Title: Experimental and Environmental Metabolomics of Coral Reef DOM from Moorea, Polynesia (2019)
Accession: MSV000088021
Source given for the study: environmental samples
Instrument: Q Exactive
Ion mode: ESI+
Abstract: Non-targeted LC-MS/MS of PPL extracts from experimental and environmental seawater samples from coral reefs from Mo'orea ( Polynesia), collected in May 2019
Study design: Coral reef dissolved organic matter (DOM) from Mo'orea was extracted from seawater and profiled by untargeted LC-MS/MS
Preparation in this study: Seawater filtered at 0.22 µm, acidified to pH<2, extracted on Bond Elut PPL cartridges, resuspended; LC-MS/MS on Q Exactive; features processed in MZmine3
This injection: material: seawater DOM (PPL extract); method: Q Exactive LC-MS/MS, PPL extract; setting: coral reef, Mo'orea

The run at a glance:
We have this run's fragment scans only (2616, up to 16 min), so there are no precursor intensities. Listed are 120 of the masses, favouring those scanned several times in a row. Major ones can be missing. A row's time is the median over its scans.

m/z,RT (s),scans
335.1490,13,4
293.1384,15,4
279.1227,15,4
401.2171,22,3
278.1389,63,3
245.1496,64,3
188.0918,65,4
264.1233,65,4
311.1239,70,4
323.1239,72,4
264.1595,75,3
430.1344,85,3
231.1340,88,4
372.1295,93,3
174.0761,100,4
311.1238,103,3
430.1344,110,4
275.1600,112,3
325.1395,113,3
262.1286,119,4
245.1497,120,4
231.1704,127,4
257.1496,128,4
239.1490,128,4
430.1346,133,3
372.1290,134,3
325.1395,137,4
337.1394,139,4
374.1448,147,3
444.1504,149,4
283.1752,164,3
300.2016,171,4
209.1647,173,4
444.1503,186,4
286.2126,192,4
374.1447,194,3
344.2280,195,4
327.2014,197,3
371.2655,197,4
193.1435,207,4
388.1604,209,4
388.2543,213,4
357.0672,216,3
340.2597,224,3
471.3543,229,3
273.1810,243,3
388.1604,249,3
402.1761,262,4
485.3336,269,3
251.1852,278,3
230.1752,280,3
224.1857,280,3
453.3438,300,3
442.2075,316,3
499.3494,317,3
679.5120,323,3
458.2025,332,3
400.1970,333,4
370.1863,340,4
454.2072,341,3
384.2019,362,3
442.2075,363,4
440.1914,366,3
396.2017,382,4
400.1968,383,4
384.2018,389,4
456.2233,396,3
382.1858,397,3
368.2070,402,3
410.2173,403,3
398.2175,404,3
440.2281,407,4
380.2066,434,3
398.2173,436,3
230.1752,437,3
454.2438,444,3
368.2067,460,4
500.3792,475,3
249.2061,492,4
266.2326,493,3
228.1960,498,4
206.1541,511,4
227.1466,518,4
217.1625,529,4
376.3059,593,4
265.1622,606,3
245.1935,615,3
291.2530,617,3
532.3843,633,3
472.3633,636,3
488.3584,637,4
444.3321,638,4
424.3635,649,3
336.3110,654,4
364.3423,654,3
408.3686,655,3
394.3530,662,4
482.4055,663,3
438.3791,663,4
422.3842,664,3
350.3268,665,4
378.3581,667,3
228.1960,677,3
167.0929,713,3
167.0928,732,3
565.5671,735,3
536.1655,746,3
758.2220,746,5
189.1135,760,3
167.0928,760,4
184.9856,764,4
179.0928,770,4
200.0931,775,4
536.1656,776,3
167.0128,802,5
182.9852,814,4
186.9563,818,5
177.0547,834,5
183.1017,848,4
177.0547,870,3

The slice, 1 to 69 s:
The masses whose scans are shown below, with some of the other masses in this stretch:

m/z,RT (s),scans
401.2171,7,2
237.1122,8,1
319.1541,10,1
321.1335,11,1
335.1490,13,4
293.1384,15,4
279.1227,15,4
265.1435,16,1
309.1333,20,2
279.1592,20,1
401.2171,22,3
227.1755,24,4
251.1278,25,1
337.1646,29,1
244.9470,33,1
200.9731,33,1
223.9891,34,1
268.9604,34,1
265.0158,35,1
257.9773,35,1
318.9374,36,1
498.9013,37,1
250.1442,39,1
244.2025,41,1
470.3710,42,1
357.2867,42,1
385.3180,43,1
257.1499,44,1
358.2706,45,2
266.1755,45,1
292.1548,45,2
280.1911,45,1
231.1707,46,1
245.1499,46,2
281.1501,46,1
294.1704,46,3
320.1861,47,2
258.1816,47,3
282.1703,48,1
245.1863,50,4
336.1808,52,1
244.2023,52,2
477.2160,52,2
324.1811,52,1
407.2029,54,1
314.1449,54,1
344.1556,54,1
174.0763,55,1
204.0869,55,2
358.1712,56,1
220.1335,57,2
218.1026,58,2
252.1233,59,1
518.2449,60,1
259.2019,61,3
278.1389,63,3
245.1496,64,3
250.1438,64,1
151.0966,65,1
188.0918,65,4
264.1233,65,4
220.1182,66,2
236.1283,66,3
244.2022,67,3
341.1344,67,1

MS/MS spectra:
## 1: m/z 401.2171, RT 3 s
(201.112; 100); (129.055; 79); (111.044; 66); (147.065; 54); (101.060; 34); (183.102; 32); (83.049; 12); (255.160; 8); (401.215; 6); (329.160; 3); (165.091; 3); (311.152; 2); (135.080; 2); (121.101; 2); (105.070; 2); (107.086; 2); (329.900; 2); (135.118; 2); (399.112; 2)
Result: The ion is C20H33O8+. Confidence 1.00.
Peak assignments: m/z 83.049 C5H7O+; m/z 101.060 C5H9O2+; m/z 111.044 C6H7O2+; m/z 129.055 C6H9O3+; m/z 147.065 C6H11O4+; m/z 183.102 C10H15O3+; m/z 201.112 C10H17O4+; m/z 255.160 C14H23O4+; m/z 401.215 precursor

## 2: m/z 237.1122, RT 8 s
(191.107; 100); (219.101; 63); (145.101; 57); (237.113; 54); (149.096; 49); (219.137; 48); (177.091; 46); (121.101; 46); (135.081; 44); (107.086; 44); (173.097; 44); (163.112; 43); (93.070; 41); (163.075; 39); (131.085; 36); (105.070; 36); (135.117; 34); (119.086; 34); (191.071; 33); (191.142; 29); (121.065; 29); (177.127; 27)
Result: The ion is C13H17O4+. Confidence 1.00.
Peak assignments: m/z 93.070 C7H9+; m/z 105.070 C8H9+; m/z 107.086 C8H11+; m/z 119.086 C9H11+; m/z 121.065 C8H9O+; m/z 121.101 C9H13+; m/z 131.085 C10H11+; m/z 135.081 C9H11O+; m/z 135.117 C10H15+; m/z 145.101 C11H13+; m/z 149.096 C10H13O+; m/z 163.075 C10H11O2+; m/z 163.112 C11H15O+; m/z 173.097 C12H13O+; m/z 177.091 C11H13O2+; m/z 191.071 C11H11O3+; m/z 191.107 C12H15O2+; m/z 219.101 C13H15O3+; m/z 237.113 precursor

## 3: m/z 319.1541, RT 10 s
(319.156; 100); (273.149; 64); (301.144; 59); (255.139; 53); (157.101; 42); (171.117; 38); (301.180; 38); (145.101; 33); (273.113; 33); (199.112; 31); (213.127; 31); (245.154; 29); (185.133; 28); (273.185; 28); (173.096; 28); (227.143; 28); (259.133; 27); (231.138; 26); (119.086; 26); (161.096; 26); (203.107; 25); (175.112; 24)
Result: Ion C18H23O5+, likely [M+H]+ of C18H22O5; structure open. Confidence 0.79.
Peak assignments: m/z 119.086 C9H11+; m/z 145.101 C11H13+; m/z 157.101 C12H13+; m/z 161.096 C11H13O+; m/z 171.117 C13H15+; m/z 173.096 C12H13O+; m/z 175.112 C12H15O+; m/z 185.133 C14H17+; m/z 199.112 C14H15O+; m/z 203.107 C13H15O2+; m/z 213.127 C15H17O+; m/z 227.143 C16H19O+; m/z 231.138 C15H19O2+; m/z 245.154 C16H21O2+; m/z 255.139 C17H19O2+; m/z 259.133 C16H19O3+; m/z 273.113 C16H17O4+; m/z 273.149 C17H21O3+; m/z 301.144 C18H21O4+; m/z 319.156 precursor

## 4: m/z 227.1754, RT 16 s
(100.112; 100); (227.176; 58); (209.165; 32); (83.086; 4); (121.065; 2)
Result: The ion is C12H23N2O2+. Confidence 1.00.
Peak assignments: m/z 83.086 C6H11+; m/z 100.112 C6H14N+; m/z 209.165 C12H21N2O+; m/z 227.176 precursor

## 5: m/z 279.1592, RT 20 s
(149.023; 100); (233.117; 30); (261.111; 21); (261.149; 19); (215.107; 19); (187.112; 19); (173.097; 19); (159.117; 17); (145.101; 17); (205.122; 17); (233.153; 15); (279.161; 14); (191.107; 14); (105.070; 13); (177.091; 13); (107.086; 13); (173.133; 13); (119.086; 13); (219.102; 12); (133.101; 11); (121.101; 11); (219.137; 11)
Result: The ion is C16H23O4+. Confidence 1.00.
Peak assignments: m/z 105.070 C8H9+; m/z 107.086 C8H11+; m/z 119.086 C9H11+; m/z 121.101 C9H13+; m/z 133.101 C10H13+; m/z 145.101 C11H13+; m/z 149.023 C8H5O3+; m/z 159.117 C12H15+; m/z 173.097 C12H13O+; m/z 173.133 C13H17+; m/z 177.091 C11H13O2+; m/z 187.112 C13H15O+; m/z 191.107 C12H15O2+; m/z 205.122 C13H17O2+; m/z 215.107 C14H15O2+; m/z 219.102 C13H15O3+; m/z 233.117 C14H17O3+; m/z 261.149 C16H21O3+; m/z 279.161 precursor

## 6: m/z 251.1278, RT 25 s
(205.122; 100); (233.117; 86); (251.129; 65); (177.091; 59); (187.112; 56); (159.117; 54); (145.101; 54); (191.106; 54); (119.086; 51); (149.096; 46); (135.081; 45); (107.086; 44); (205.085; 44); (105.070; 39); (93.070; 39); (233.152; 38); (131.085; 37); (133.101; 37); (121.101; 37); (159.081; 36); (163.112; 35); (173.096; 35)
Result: Ion C14H19O4+, likely [M+H]+ of C14H18O4; structure open. Confidence 0.88.
Peak assignments: m/z 93.070 C7H9+; m/z 105.070 C8H9+; m/z 107.086 C8H11+; m/z 119.086 C9H11+; m/z 121.101 C9H13+; m/z 131.085 C10H11+; m/z 133.101 C10H13+; m/z 135.081 C9H11O+; m/z 145.101 C11H13+; m/z 149.096 C10H13O+; m/z 159.081 C11H11O+; m/z 159.117 C12H15+; m/z 163.112 C11H15O+; m/z 173.096 C12H13O+; m/z 177.091 C11H13O2+; m/z 187.112 C13H15O+; m/z 191.106 C12H15O2+; m/z 205.085 C12H13O3+; m/z 205.122 C13H17O2+; m/z 233.117 C14H17O3+; m/z 251.129 precursor

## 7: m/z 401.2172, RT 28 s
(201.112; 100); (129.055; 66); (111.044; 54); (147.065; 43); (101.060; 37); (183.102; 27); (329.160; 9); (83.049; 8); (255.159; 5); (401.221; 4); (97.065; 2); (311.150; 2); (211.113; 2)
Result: The ion is C20H33O8+. Confidence 1.00.
Peak assignments: m/z 83.049 C5H7O+; m/z 101.060 C5H9O2+; m/z 111.044 C6H7O2+; m/z 129.055 C6H9O3+; m/z 147.065 C6H11O4+; m/z 183.102 C10H15O3+; m/z 201.112 C10H17O4+; m/z 255.159 C14H23O4+; m/z 329.160 C16H25O7+; m/z 401.221 precursor

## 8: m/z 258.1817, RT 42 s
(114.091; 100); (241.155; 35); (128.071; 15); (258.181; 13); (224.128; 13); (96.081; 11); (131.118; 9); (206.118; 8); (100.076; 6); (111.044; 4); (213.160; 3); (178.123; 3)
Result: Ion C12H24N3O3+, likely [M+H]+ of C12H23N3O3; structure open. Confidence 0.97.
Peak assignments: m/z 96.081 C6H10N+; m/z 100.076 C5H10NO+; m/z 111.044 C6H7O2+; m/z 114.091 C6H12NO+; m/z 128.071 C6H10NO2+; m/z 131.118 C6H15N2O+; m/z 241.155 C12H21N2O3+; m/z 258.181 precursor
Ranked candidates for C12H23N3O3 [M+H]+: 0.18 NC(=O)CCCCCNC(=O)CCCCC(N)=O (in silico); 0.82 other

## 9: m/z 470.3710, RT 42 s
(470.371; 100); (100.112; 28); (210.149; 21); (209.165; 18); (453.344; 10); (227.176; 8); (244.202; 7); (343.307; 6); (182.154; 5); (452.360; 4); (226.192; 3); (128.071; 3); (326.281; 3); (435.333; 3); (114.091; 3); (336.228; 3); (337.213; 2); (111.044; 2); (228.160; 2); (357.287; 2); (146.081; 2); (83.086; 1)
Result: Ion C24H48N5O4+, likely [M+H]+ of C24H47N5O4; structure open. Confidence 0.98.
Peak assignments: m/z 83.086 C6H11+; m/z 100.112 C6H14N+; m/z 111.044 C6H7O2+; m/z 114.091 C6H12NO+; m/z 128.071 C6H10NO2+; m/z 146.081 C6H12NO3+; m/z 182.154 C11H20NO+; m/z 209.165 C12H21N2O+; m/z 210.149 C12H20NO2+; m/z 226.192 C12H24N3O+; m/z 227.176 C12H23N2O2+; m/z 228.160 C12H22NO3+; m/z 244.202 C12H26N3O2+; m/z 326.281 C18H36N3O2+; m/z 343.307 C18H39N4O2+; m/z 357.287 C18H37N4O3+; m/z 435.333 C24H43N4O3+; m/z 452.360 C24H46N5O3+; m/z 453.344 C24H45N4O4+; m/z 470.371 precursor

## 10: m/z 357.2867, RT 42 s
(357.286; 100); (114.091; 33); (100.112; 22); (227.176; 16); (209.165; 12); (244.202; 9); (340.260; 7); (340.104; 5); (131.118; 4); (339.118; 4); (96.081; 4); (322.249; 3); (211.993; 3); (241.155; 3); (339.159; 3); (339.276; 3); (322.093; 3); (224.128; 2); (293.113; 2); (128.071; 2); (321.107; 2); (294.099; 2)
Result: Ion C18H37N4O3+, likely [M+H]+ of C18H36N4O3; structure open. Confidence 0.93.
Peak assignments: m/z 96.081 C6H10N+; m/z 100.112 C6H14N+; m/z 114.091 C6H12NO+; m/z 128.071 C6H10NO2+; m/z 131.118 C6H15N2O+; m/z 209.165 C12H21N2O+; m/z 227.176 C12H23N2O2+; m/z 241.155 C12H21N2O3+; m/z 244.202 C12H26N3O2+; m/z 322.249 C18H32N3O2+; m/z 339.276 C18H35N4O2+; m/z 340.260 C18H34N3O3+; m/z 357.286 precursor
Ranked candidates for C18H36N4O3 [M+H]+: 0.15 NCCCCCC(=O)NCCCCCC(=O)NCCCCCC(N)=O (in silico); 0.85 other

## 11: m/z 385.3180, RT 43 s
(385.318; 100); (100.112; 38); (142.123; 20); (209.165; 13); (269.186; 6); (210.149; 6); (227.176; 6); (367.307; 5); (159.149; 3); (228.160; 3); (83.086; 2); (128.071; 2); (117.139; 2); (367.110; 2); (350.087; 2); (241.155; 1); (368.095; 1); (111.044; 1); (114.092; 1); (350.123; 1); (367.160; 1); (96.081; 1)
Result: Ion C20H41N4O3+, likely [M+H]+ of C20H40N4O3; structure open. Confidence 0.98.
Peak assignments: m/z 83.086 C6H11+; m/z 100.112 C6H14N+; m/z 117.139 C6H17N2+; m/z 128.071 C6H10NO2+; m/z 142.123 C8H16NO+; m/z 159.149 C8H19N2O+; m/z 209.165 C12H21N2O+; m/z 210.149 C12H20NO2+; m/z 227.176 C12H23N2O2+; m/z 228.160 C12H22NO3+; m/z 269.186 C14H25N2O3+; m/z 367.307 C20H39N4O2+; m/z 385.318 precursor
Ranked candidates for C20H40N4O3 [M+H]+: 0.19 CC(=O)NCCCCCCNC(=O)CCCCC(=O)NCCCCCCN (in silico); 0.81 other

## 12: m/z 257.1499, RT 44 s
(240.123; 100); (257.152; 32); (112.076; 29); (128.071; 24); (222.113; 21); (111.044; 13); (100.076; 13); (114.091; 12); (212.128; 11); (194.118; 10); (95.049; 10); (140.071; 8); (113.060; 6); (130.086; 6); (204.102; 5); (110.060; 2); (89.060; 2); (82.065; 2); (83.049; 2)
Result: The ion is C12H21N2O4+. Confidence 0.99.
Peak assignments: m/z 95.049 C6H7O+; m/z 100.076 C5H10NO+; m/z 111.044 C6H7O2+; m/z 112.076 C6H10NO+; m/z 113.060 C6H9O2+; m/z 114.091 C6H12NO+; m/z 128.071 C6H10NO2+; m/z 130.086 C6H12NO2+; m/z 140.071 C7H10NO2+; m/z 194.118 C11H16NO2+; m/z 204.102 C12H14NO2+; m/z 212.128 C11H18NO3+; m/z 222.113 C12H16NO3+; m/z 240.123 C12H18NO4+; m/z 257.152 precursor

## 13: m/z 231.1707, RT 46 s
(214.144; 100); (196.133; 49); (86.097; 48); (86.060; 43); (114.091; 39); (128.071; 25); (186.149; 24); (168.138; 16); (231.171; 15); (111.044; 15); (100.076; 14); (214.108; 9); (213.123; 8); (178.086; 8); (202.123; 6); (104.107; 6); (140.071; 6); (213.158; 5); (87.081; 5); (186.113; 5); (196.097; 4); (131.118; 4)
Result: The ion is C11H23N2O3+. Confidence 1.00.
Peak assignments: m/z 86.060 C4H8NO+; m/z 86.097 C5H12N+; m/z 87.081 C5H11O+; m/z 100.076 C5H10NO+; m/z 104.107 C5H14NO+; m/z 111.044 C6H7O2+; m/z 114.091 C6H12NO+; m/z 128.071 C6H10NO2+; m/z 131.118 C6H15N2O+; m/z 168.138 C10H18NO+; m/z 186.113 C9H16NO3+; m/z 186.149 C10H20NO2+; m/z 196.133 C11H18NO2+; m/z 214.144 C11H20NO3+; m/z 231.171 precursor
Ranked candidates for C11H22N2O3 [M+H]+: 0.14 NC(=O)CCCCC(=O)NCCCCCO (in silico); 0.86 other

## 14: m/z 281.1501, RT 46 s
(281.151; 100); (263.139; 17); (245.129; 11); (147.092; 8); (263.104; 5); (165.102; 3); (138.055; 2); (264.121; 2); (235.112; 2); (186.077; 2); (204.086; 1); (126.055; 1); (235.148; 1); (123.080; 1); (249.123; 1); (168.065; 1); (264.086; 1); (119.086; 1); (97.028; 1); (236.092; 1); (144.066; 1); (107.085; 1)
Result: Ion formula probably C14H21N2O4+. Confidence 0.54.
Peak assignments: m/z 97.028 C5H5O2+; m/z 107.085 C8H11+; m/z 119.086 C9H11+; m/z 123.080 C8H11O+; m/z 126.055 C6H8NO2+; m/z 138.055 C7H8NO2+; m/z 144.066 C6H10NO3+; m/z 147.092 C9H11N2+; m/z 165.102 C9H13N2O+; m/z 168.065 C8H10NO3+; m/z 186.077 C8H12NO4+; m/z 236.092 C12H14NO4+; m/z 245.129 C14H17N2O2+; m/z 249.123 C13H17N2O3+; m/z 263.139 C14H19N2O3+; m/z 281.151 precursor

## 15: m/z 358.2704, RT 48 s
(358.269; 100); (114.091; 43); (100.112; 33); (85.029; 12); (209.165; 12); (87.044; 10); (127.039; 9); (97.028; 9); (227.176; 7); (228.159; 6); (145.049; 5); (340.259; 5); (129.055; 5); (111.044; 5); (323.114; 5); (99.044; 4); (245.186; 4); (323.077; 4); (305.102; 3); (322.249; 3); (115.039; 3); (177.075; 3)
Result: C18H36N3O4+ fits the precursor's mass; [M+H]+ of C18H35N3O4. Structure not assigned.
Peak assignments: m/z 85.029 C4H5O2+; m/z 87.044 C4H7O2+; m/z 97.028 C5H5O2+; m/z 99.044 C5H7O2+; m/z 100.112 C6H14N+; m/z 111.044 C6H7O2+; m/z 114.091 C6H12NO+; m/z 115.039 C5H7O3+; m/z 127.039 C6H7O3+; m/z 129.055 C6H9O3+; m/z 145.049 C6H9O4+; m/z 209.165 C12H21N2O+; m/z 227.176 C12H23N2O2+; m/z 228.159 C12H22NO3+; m/z 245.186 C12H25N2O3+; m/z 322.249 C18H32N3O2+; m/z 340.259 C18H34N3O3+; m/z 358.269 precursor

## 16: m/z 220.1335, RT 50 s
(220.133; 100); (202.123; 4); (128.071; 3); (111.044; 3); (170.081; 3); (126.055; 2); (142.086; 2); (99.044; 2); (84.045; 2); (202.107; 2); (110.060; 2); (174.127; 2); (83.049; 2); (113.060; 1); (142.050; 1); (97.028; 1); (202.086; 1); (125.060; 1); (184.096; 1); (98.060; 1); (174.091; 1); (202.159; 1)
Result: The ion is C13H18NO2+. Confidence 1.00.
Peak assignments: m/z 83.049 C5H7O+; m/z 84.045 C4H6NO+; m/z 97.028 C5H5O2+; m/z 98.060 C5H8NO+; m/z 99.044 C5H7O2+; m/z 110.060 C6H8NO+; m/z 111.044 C6H7O2+; m/z 113.060 C6H9O2+; m/z 125.060 C7H9O2+; m/z 126.055 C6H8NO2+; m/z 128.071 C6H10NO2+; m/z 142.086 C7H12NO2+; m/z 174.091 C11H12NO+; m/z 174.127 C12H16N+; m/z 202.123 C13H16NO+; m/z 220.133 precursor

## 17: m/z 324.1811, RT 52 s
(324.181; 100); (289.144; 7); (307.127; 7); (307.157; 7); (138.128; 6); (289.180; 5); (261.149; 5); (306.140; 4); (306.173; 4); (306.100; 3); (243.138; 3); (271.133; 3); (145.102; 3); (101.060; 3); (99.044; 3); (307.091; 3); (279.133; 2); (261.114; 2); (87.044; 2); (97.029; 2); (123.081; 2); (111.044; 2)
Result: The ion is C17H26NO5+. Confidence 0.94.
Peak assignments: m/z 87.044 C4H7O2+; m/z 97.029 C5H5O2+; m/z 99.044 C5H7O2+; m/z 101.060 C5H9O2+; m/z 111.044 C6H7O2+; m/z 123.081 C8H11O+; m/z 145.102 C11H13+; m/z 243.138 C16H19O2+; m/z 261.149 C16H21O3+; m/z 271.133 C17H19O3+; m/z 289.144 C17H21O4+; m/z 324.181 precursor

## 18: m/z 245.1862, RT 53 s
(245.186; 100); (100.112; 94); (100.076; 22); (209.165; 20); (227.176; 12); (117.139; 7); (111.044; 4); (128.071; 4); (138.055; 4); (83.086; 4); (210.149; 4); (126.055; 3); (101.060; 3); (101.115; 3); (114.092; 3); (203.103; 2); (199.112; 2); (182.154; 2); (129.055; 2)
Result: Ion C12H25N2O3+, likely [M+H]+ of C12H24N2O3; structure open. Confidence 0.95.
Peak assignments: m/z 100.076 C5H10NO+; m/z 100.112 C6H14N+; m/z 111.044 C6H7O2+; m/z 117.139 C6H17N2+; m/z 128.071 C6H10NO2+; m/z 209.165 C12H21N2O+; m/z 227.176 C12H23N2O2+; m/z 245.186 precursor
Ranked candidates for C12H24N2O3 [M+H]+: 0.22 6-(6-aminohexylamino)-6-oxohexanoic acid, NCCCCCCNC(=O)CCCCC(=O)O (in silico); 0.78 other

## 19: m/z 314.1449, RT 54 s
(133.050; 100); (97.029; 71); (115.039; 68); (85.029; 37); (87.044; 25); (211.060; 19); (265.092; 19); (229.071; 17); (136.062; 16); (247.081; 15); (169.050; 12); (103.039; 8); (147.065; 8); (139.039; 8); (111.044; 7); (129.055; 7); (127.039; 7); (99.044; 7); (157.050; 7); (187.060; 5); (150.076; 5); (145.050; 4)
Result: Ion C11H24NO9+, likely [M+NH4]+ of C11H20O9; structure open. Confidence 0.98.
Peak assignments: m/z 85.029 C4H5O2+; m/z 87.044 C4H7O2+; m/z 97.029 C5H5O2+; m/z 99.044 C5H7O2+; m/z 103.039 C4H7O3+; m/z 111.044 C6H7O2+; m/z 115.039 C5H7O3+; m/z 127.039 C6H7O3+; m/z 129.055 C6H9O3+; m/z 133.050 C5H9O4+; m/z 139.039 C7H7O3+; m/z 147.065 C6H11O4+; m/z 150.076 C5H12NO4+; m/z 157.050 C7H9O4+; m/z 169.050 C8H9O4+; m/z 187.060 C8H11O5+; m/z 211.060 C10H11O5+; m/z 229.071 C10H13O6+; m/z 247.081 C10H15O7+; m/z 265.092 C10H17O8+

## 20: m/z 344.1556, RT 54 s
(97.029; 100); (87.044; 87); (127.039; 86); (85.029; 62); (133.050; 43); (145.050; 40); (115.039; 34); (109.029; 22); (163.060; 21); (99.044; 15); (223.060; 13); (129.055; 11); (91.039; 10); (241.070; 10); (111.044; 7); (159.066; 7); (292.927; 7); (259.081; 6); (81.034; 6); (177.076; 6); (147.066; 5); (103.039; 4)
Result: Ion C12H26NO10+, likely [M+NH4]+ of C12H22O10; structure open. Confidence 1.00.
Peak assignments: m/z 81.034 C5H5O+; m/z 85.029 C4H5O2+; m/z 87.044 C4H7O2+; m/z 91.039 C3H7O3+; m/z 97.029 C5H5O2+; m/z 99.044 C5H7O2+; m/z 103.039 C4H7O3+; m/z 109.029 C6H5O2+; m/z 111.044 C6H7O2+; m/z 115.039 C5H7O3+; m/z 127.039 C6H7O3+; m/z 129.055 C6H9O3+; m/z 133.050 C5H9O4+; m/z 145.050 C6H9O4+; m/z 147.066 C6H11O4+; m/z 159.066 C7H11O4+; m/z 163.060 C6H11O5+; m/z 177.076 C7H13O5+; m/z 241.070 C11H13O6+; m/z 259.081 C11H15O7+

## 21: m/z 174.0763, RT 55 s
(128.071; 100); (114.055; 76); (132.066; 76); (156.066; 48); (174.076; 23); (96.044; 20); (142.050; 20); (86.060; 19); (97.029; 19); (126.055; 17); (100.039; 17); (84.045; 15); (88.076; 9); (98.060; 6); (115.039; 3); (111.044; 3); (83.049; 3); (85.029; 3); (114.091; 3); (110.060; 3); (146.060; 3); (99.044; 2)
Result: The ion is C7H12NO4+. Confidence 1.00.
Peak assignments: m/z 84.045 C4H6NO+; m/z 86.060 C4H8NO+; m/z 88.076 C4H10NO+; m/z 96.044 C5H6NO+; m/z 97.029 C5H5O2+; m/z 98.060 C5H8NO+; m/z 100.039 C4H6NO2+; m/z 114.055 C5H8NO2+; m/z 126.055 C6H8NO2+; m/z 128.071 C6H10NO2+; m/z 132.066 C5H10NO3+; m/z 142.050 C6H8NO3+; m/z 156.066 C7H10NO3+; m/z 174.076 precursor

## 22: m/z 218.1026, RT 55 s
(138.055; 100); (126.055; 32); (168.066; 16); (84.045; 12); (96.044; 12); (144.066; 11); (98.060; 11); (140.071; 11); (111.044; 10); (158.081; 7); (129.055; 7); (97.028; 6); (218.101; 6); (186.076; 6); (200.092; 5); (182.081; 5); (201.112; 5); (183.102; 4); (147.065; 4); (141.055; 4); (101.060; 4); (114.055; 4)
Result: The ion is C9H16NO5+. Confidence 1.00.
Peak assignments: m/z 84.045 C4H6NO+; m/z 96.044 C5H6NO+; m/z 97.028 C5H5O2+; m/z 98.060 C5H8NO+; m/z 111.044 C6H7O2+; m/z 126.055 C6H8NO2+; m/z 129.055 C6H9O3+; m/z 138.055 C7H8NO2+; m/z 140.071 C7H10NO2+; m/z 141.055 C7H9O3+; m/z 144.066 C6H10NO3+; m/z 147.065 C6H11O4+; m/z 158.081 C7H12NO3+; m/z 168.066 C8H10NO3+; m/z 182.081 C9H12NO3+; m/z 186.076 C8H12NO4+; m/z 200.092 C9H14NO4+; m/z 218.101 precursor

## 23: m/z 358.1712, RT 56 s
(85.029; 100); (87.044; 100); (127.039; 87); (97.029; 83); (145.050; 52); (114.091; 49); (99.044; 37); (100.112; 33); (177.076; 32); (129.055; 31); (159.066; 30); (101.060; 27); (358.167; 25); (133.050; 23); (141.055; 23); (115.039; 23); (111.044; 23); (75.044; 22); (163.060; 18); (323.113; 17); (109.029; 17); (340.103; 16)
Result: The ion is C13H28NO10+. Confidence 1.00.
Peak assignments: m/z 75.044 C3H7O2+; m/z 85.029 C4H5O2+; m/z 87.044 C4H7O2+; m/z 97.029 C5H5O2+; m/z 99.044 C5H7O2+; m/z 101.060 C5H9O2+; m/z 109.029 C6H5O2+; m/z 111.044 C6H7O2+; m/z 115.039 C5H7O3+; m/z 127.039 C6H7O3+; m/z 129.055 C6H9O3+; m/z 133.050 C5H9O4+; m/z 141.055 C7H9O3+; m/z 145.050 C6H9O4+; m/z 159.066 C7H11O4+; m/z 163.060 C6H11O5+; m/z 177.076 C7H13O5+

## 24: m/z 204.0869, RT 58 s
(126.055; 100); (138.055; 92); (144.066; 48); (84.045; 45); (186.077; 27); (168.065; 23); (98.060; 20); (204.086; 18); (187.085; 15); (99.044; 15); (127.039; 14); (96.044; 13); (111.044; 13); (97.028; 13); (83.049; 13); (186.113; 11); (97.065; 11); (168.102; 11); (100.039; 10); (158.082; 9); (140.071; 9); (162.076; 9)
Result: The ion is C8H14NO5+. Confidence 1.00.
Peak assignments: m/z 83.049 C5H7O+; m/z 84.045 C4H6NO+; m/z 96.044 C5H6NO+; m/z 97.028 C5H5O2+; m/z 97.065 C6H9O+; m/z 98.060 C5H8NO+; m/z 99.044 C5H7O2+; m/z 100.039 C4H6NO2+; m/z 111.044 C6H7O2+; m/z 126.055 C6H8NO2+; m/z 127.039 C6H7O3+; m/z 138.055 C7H8NO2+; m/z 140.071 C7H10NO2+; m/z 144.066 C6H10NO3+; m/z 158.082 C7H12NO3+; m/z 162.076 C6H12NO4+; m/z 168.065 C8H10NO3+; m/z 186.077 C8H12NO4+; m/z 204.086 precursor

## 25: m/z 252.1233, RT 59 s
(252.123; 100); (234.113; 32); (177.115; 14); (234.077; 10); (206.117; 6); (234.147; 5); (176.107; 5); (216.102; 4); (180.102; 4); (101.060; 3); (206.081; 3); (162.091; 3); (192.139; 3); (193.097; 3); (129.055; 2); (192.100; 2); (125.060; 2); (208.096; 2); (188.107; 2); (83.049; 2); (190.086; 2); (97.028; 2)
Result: The ion is C13H18NO4+. Confidence 1.00.
Peak assignments: m/z 83.049 C5H7O+; m/z 97.028 C5H5O2+; m/z 101.060 C5H9O2+; m/z 125.060 C7H9O2+; m/z 129.055 C6H9O3+; m/z 162.091 C10H12NO+; m/z 176.107 C11H14NO+; m/z 177.115 C11H15NO+•; m/z 180.102 C10H14NO2+; m/z 188.107 C12H14NO+; m/z 190.086 C11H12NO2+; m/z 206.081 C11H12NO3+; m/z 206.117 C12H16NO2+; m/z 216.102 C13H14NO2+; m/z 234.113 C13H16NO3+; m/z 252.123 precursor

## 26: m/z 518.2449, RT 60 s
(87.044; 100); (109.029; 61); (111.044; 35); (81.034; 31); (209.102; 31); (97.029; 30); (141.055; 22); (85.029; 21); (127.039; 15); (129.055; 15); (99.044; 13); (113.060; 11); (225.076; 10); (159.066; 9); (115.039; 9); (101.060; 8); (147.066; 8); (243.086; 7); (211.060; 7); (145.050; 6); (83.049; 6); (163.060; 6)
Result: Ion C20H40NO14+, likely [M+NH4]+ of C20H36O14; structure open. Confidence 0.98.
Peak assignments: m/z 81.034 C5H5O+; m/z 83.049 C5H7O+; m/z 85.029 C4H5O2+; m/z 87.044 C4H7O2+; m/z 97.029 C5H5O2+; m/z 99.044 C5H7O2+; m/z 101.060 C5H9O2+; m/z 109.029 C6H5O2+; m/z 111.044 C6H7O2+; m/z 113.060 C6H9O2+; m/z 115.039 C5H7O3+; m/z 127.039 C6H7O3+; m/z 129.055 C6H9O3+; m/z 141.055 C7H9O3+; m/z 145.050 C6H9O4+; m/z 147.066 C6H11O4+; m/z 159.066 C7H11O4+; m/z 163.060 C6H11O5+; m/z 209.102 C8H17O6+; m/z 211.060 C10H11O5+; m/z 225.076 C11H13O5+; m/z 243.086 C11H15O6+

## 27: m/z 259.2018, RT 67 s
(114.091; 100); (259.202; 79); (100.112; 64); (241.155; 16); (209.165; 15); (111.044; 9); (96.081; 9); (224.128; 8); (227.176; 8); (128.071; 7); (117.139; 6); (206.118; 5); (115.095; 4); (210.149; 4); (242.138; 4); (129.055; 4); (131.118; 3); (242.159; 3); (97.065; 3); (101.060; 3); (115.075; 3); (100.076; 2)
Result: Ion C13H27N2O3+, likely [M+H]+ of C13H26N2O3; structure open. Confidence 0.97.
Peak assignments: m/z 96.081 C6H10N+; m/z 100.112 C6H14N+; m/z 111.044 C6H7O2+; m/z 114.091 C6H12NO+; m/z 117.139 C6H17N2+; m/z 128.071 C6H10NO2+; m/z 209.165 C12H21N2O+; m/z 210.149 C12H20NO2+; m/z 227.176 C12H23N2O2+; m/z 259.202 precursor

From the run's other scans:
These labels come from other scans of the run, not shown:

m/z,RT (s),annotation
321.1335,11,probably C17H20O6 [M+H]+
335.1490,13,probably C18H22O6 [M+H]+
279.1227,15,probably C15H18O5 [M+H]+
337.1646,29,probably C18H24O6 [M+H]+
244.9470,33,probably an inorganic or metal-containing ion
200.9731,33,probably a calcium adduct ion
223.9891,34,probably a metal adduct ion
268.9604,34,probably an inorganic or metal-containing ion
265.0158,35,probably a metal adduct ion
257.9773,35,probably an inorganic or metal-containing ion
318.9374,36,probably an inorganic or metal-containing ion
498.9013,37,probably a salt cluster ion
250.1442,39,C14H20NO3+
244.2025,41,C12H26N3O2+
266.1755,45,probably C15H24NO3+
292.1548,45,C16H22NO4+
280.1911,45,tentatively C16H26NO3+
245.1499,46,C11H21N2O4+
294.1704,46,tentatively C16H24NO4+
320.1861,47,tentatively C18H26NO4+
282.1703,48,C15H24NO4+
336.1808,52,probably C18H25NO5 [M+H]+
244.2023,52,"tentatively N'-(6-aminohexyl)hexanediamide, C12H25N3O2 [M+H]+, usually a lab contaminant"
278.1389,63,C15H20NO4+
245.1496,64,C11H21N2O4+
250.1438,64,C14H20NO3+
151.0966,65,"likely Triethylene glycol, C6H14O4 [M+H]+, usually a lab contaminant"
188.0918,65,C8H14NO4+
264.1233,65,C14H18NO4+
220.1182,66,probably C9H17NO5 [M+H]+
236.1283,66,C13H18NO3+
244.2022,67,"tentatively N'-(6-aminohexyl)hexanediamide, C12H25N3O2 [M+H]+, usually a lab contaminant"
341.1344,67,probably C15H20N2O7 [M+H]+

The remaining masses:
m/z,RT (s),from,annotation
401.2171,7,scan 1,C20H33O8+
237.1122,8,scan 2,C13H17O4+
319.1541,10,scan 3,probably C18H22O5 [M+H]+
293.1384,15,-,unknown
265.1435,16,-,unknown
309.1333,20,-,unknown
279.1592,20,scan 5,C16H23O4+
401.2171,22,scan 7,C20H33O8+
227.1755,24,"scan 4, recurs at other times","C12H23N2O2+ (perhaps background, or a peak's tail)"
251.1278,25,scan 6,probably C14H18O4 [M+H]+
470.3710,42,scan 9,probably C24H47N5O4 [M+H]+
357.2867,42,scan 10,probably C18H36N4O3 [M+H]+
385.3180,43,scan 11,probably C20H40N4O3 [M+H]+
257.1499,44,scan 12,C12H21N2O4+
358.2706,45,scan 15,probably C18H35N3O4 [M+H]+
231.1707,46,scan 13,C11H23N2O3+
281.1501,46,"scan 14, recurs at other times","tentatively C14H21N2O4+ (perhaps background, or a peak's tail)"
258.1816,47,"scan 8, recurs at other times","probably C12H23N3O3 [M+H]+ (perhaps background, or a peak's tail)"
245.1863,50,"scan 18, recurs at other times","probably C12H24N2O3 [M+H]+ (perhaps background, or a peak's tail)"
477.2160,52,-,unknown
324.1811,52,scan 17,C17H26NO5+
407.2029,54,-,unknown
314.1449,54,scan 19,probably C11H20O9 [M+NH4]+
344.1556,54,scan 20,probably C12H22O10 [M+NH4]+
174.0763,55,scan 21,C7H12NO4+
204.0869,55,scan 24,C8H14NO5+
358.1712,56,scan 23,C13H28NO10+
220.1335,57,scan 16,C13H18NO2+
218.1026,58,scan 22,C9H16NO5+
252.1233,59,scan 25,C13H18NO4+
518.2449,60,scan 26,probably C20H36O14 [M+NH4]+
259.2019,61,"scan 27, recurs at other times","probably C13H26N2O3 [M+H]+ (perhaps background, or a peak's tail)"